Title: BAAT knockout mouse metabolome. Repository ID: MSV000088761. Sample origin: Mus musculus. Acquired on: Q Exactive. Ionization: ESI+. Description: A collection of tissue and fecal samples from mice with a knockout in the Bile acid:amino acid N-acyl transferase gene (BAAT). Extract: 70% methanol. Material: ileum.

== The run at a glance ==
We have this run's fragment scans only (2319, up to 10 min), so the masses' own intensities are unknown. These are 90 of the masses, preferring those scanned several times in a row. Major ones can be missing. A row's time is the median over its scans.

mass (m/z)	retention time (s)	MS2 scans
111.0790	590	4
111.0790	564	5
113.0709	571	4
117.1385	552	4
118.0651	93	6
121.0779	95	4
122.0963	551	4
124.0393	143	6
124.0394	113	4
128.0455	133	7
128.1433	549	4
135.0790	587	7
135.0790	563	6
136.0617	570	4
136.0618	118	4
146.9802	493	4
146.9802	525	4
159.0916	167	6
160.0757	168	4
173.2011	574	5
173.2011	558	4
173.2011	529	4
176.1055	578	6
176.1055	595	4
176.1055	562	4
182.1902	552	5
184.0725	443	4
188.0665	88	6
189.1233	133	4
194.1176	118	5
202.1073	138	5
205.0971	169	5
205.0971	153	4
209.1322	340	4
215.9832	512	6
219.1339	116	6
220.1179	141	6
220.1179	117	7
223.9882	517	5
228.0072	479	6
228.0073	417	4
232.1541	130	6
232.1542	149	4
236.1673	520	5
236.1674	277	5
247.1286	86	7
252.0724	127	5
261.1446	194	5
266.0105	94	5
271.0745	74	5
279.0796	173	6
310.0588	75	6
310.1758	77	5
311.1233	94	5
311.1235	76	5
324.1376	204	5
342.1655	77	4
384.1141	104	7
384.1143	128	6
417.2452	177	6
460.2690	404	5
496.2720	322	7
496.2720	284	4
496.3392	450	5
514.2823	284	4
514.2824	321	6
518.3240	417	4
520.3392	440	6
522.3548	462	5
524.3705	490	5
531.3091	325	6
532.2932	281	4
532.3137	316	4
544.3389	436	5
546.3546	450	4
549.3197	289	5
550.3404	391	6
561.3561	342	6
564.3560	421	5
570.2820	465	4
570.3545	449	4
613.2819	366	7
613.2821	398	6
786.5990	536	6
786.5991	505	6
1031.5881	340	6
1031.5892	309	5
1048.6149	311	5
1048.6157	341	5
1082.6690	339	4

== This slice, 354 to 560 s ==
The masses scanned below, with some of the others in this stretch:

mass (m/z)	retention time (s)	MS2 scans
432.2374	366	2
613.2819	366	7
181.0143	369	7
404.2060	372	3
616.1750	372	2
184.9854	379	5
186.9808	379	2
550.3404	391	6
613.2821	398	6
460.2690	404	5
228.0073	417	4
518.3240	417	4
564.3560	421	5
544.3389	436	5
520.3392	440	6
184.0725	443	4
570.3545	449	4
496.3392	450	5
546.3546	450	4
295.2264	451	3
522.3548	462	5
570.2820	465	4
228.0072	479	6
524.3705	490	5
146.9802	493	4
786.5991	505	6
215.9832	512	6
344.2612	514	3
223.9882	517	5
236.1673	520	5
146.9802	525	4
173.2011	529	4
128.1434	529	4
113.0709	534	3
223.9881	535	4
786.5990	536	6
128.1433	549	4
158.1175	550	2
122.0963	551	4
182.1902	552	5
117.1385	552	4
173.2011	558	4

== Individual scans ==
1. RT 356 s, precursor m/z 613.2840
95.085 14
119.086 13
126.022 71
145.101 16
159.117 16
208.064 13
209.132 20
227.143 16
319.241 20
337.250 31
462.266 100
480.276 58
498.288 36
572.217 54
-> Tentatively 3-Sulfocholyltaurine, CC(CCC(=O)NCCS(=O)(=O)O)C1CCC2C3C(O)CC4CC(OS(=O)(=O)O)CCC4(C)C3CC(O)C12C or a related isomer (C26H45NO10S2, [M+NH4]+). Likely class: Steroids and steroid derivatives.
Peaks:
  95.085 C7H11+
  119.086 C9H11+
  126.022 C2H8NO3S+
  145.101 C11H13+
  159.117 C12H15+
  208.064 C7H14NO4S+
  227.143 C16H19O+
Candidates for C26H45NO10S2 [M+NH4]+, with the chance of each:
  3-Sulfocholyltaurine, CC(CCC(=O)NCCS(=O)(=O)O)C1CCC2C3C(O)CC4CC(OS(=O)(=O)O)CCC4(C)C3CC(O)C12C: 0.26
  CC(CCC(=O)NCCS(=O)(=O)O)C1CCC2C3C(OS(=O)(=O)O)CC4CC(O)CCC4(C)C3CC(O)C12C: 0.16
  something else: 0.58

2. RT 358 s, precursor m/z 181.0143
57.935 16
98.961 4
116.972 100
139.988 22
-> Likely inorganic or metal-containing ion.

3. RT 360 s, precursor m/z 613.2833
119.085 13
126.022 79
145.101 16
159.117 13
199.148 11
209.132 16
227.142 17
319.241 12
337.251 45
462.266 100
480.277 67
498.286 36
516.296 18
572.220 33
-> Tentatively 3-Sulfocholyltaurine, CC(CCC(=O)NCCS(=O)(=O)O)C1CCC2C3C(O)CC4CC(OS(=O)(=O)O)CCC4(C)C3CC(O)C12C or a related isomer (C26H45NO10S2, [M+NH4]+). Likely class: Steroids and steroid derivatives.
Peaks:
  119.085 C9H11+
  126.022 C2H8NO3S+
  145.101 C11H13+
  159.117 C12H15+
  199.148 C15H19+
  227.142 C16H19O+
Candidates for C26H45NO10S2 [M+NH4]+, with the chance of each:
  3-Sulfocholyltaurine, CC(CCC(=O)NCCS(=O)(=O)O)C1CCC2C3C(O)CC4CC(OS(=O)(=O)O)CCC4(C)C3CC(O)C12C: 0.26
  CC(CCC(=O)NCCS(=O)(=O)O)C1CCC2C3C(OS(=O)(=O)O)CC4CC(O)CCC4(C)C3CC(O)C12C: 0.16
  something else: 0.58

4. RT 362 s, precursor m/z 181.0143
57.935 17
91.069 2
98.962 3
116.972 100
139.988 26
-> Likely inorganic or metal-containing ion.

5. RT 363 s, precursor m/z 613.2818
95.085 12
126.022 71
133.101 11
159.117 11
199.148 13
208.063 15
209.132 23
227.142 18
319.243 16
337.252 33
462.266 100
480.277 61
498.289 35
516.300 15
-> Composition C26H49N2O10S2+; not identified further.
Peaks:
  95.085 C7H11+
  126.022 C2H8NO3S+
  133.101 C10H13+
  159.117 C12H15+
  199.148 C15H19+
  208.063 C7H14NO4S+
  227.142 C16H19O+
  516.300 C26H46NO7S+ (H3NO3S lost)

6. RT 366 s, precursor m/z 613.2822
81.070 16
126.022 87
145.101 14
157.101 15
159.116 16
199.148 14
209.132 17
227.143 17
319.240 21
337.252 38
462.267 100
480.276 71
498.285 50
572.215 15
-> Composition C26H49N2O10S2+; not identified further. Likely class: Steroids and steroid derivatives.
Peaks:
  81.070 C6H9+
  126.022 C2H8NO3S+
  145.101 C11H13+
  157.101 C12H13+
  159.116 C12H15+
  199.148 C15H19+
  227.143 C16H19O+
  319.240 C16H35N2O2S+

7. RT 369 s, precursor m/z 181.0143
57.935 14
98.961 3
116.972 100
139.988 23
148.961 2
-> Likely inorganic or metal-containing ion.

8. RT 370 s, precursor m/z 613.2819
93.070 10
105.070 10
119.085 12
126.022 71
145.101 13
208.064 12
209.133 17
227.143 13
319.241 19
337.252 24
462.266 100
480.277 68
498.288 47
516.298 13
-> Composition C26H49N2O10S2+; not identified further.
Peaks:
  93.070 C7H9+
  105.070 C8H9+
  119.085 C9H11+
  126.022 C2H8NO3S+
  145.101 C11H13+
  208.064 C7H14NO4S+
  209.133 C16H17+
  227.143 C16H19O+
  516.298 C26H46NO7S+ (H3NO3S lost)

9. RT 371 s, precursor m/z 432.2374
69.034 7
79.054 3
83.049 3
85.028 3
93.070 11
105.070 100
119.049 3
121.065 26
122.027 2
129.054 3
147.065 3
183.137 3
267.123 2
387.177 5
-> Best ion formula, uncertain: C24H34NO6+.
Peaks:
  69.034 C4H5O+
  93.070 C7H9+
  105.070 C8H9+
  121.065 C8H9O+

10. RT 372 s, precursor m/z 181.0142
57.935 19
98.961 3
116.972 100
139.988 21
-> Likely inorganic or metal-containing ion.

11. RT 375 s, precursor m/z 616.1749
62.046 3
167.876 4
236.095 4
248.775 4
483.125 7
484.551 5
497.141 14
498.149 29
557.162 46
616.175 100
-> Tentative formulas, best first: C22H35ClN3O15+ 0.08. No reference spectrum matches.

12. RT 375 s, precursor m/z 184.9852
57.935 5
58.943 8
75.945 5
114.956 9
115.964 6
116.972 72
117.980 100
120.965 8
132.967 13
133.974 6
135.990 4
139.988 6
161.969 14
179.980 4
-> Likely inorganic or metal-containing ion.

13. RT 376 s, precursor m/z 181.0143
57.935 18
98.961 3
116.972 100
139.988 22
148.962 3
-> Likely inorganic or metal-containing ion.

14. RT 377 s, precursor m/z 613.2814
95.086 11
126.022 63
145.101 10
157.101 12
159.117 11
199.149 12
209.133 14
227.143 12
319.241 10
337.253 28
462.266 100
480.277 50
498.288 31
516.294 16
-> Tentatively 3-Sulfocholyltaurine, CC(CCC(=O)NCCS(=O)(=O)O)C1CCC2C3C(O)CC4CC(OS(=O)(=O)O)CCC4(C)C3CC(O)C12C or a related isomer (C26H45NO10S2, [M+NH4]+).
Peaks:
  95.086 C7H11+
  126.022 C2H8NO3S+
  145.101 C11H13+
  157.101 C12H13+
  159.117 C12H15+
  199.149 C15H19+
  209.133 C16H17+
  227.143 C16H19O+
  337.253 C24H33O+
Candidates for C26H45NO10S2 [M+NH4]+, with the chance of each:
  3-Sulfocholyltaurine, CC(CCC(=O)NCCS(=O)(=O)O)C1CCC2C3C(O)CC4CC(OS(=O)(=O)O)CCC4(C)C3CC(O)C12C: 0.26
  CC(CCC(=O)NCCS(=O)(=O)O)C1CCC2C3C(OS(=O)(=O)O)CC4CC(O)CCC4(C)C3CC(O)C12C: 0.16
  something else: 0.58

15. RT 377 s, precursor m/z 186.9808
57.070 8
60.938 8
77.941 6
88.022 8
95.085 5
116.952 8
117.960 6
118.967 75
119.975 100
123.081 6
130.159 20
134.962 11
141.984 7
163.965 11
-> Likely inorganic or metal-containing ion.

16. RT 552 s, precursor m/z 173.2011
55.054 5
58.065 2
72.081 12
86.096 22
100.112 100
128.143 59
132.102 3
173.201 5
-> C10H25N2+; most likely C10H24N2 as [M+H]+. No structure assigned.
Peaks:
  55.054 C4H7+
  72.081 C4H10N+ (C6H15N lost)
  86.096 C5H12N+ (C5H13N lost)
  100.112 C6H14N+ (C4H11N lost)
  128.143 C8H18N+ (C2H7N lost)
  173.201 C10H25N2+ precursor
Candidates for C10H24N2 [M+H]+, with the chance of each:
  1-N,1-N,3-N-triethylbutane-1,3-diamine, CCNC(C)CCN(CC)CC: 0.14
  something else: 0.86

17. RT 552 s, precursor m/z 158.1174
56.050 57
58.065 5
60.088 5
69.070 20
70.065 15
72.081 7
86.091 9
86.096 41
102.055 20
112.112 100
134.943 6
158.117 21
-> C8H16NO2+; most likely C8H15NO2 as [M+H]+. No structure assigned.
Peaks:
  56.050 C3H6N+ (C5H10O2 lost)
  58.065 C3H8N+ (C5H8O2 lost)
  69.070 C5H9+ (C3H7NO2 lost)
  70.065 C4H8N+ (C4H8O2 lost)
  72.081 C4H10N+ (C4H6O2 lost)
  86.096 C5H12N+ (C3H4O2 lost)
  102.055 C4H8NO2+ (C4H8 lost)
  112.112 C7H14N+ (CH2O2 lost)
  158.117 C8H16NO2+ precursor
Candidates for C8H15NO2 [M+H]+, with the chance of each:
  2-(ethenylamino)-4-methylpentanoic acid, C=CNC(CC(C)C)C(=O)O: 0.13
  2-methyl-4-(2-methylpropyl)-1,3-oxazolidin-5-one, CC(C)CC1NC(C)OC1=O: 0.04
  something else: 0.83

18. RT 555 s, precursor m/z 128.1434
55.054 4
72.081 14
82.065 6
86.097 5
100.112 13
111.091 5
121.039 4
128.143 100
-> Composition C8H18N+; not identified further.
Peaks:
  55.054 C4H7+ (C4H11N lost)
  72.081 C4H10N+ (C4H8 lost)
  86.097 C5H12N+ (C3H6 lost)
  100.112 C6H14N+ (C2H4 lost)
  128.143 C8H18N+ precursor

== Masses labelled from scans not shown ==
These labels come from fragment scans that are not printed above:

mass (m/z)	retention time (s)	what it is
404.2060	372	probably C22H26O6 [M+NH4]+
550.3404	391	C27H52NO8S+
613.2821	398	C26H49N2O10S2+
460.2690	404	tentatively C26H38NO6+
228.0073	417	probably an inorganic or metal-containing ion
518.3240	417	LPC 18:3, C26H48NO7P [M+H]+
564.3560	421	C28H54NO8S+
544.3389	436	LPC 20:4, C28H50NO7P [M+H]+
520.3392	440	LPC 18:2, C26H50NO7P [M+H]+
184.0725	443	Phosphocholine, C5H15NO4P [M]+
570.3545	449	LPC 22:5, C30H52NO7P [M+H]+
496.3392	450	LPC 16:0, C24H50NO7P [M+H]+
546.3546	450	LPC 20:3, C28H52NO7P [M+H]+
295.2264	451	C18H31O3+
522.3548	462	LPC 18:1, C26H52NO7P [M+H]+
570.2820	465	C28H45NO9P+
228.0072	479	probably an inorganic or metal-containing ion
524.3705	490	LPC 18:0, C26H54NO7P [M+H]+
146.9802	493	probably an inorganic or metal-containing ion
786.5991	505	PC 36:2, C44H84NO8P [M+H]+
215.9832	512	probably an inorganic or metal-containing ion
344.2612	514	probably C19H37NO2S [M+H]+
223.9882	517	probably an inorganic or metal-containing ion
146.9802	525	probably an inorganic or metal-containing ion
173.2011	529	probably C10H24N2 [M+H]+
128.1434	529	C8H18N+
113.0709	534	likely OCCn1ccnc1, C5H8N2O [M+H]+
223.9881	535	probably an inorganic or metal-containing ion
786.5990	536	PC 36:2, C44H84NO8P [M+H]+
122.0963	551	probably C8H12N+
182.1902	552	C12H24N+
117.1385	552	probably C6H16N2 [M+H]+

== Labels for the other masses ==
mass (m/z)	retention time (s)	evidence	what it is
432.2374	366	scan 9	tentatively C24H34NO6+
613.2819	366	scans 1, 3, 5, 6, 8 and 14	tentatively 3-Sulfocholyltaurine or an isomer, C26H45NO10S2 [M+NH4]+
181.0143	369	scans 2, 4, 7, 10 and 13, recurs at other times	probably an inorganic or metal-containing ion (perhaps background, or a peak's tail)
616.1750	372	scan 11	not assigned
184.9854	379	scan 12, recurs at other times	probably an inorganic or metal-containing ion (perhaps background, or a peak's tail)
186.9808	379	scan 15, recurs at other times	probably an inorganic or metal-containing ion (perhaps background, or a peak's tail)
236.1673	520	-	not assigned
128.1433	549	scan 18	C8H18N+
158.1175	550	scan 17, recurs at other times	probably C8H15NO2 [M+H]+ (perhaps background, or a peak's tail)
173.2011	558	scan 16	probably C10H24N2 [M+H]+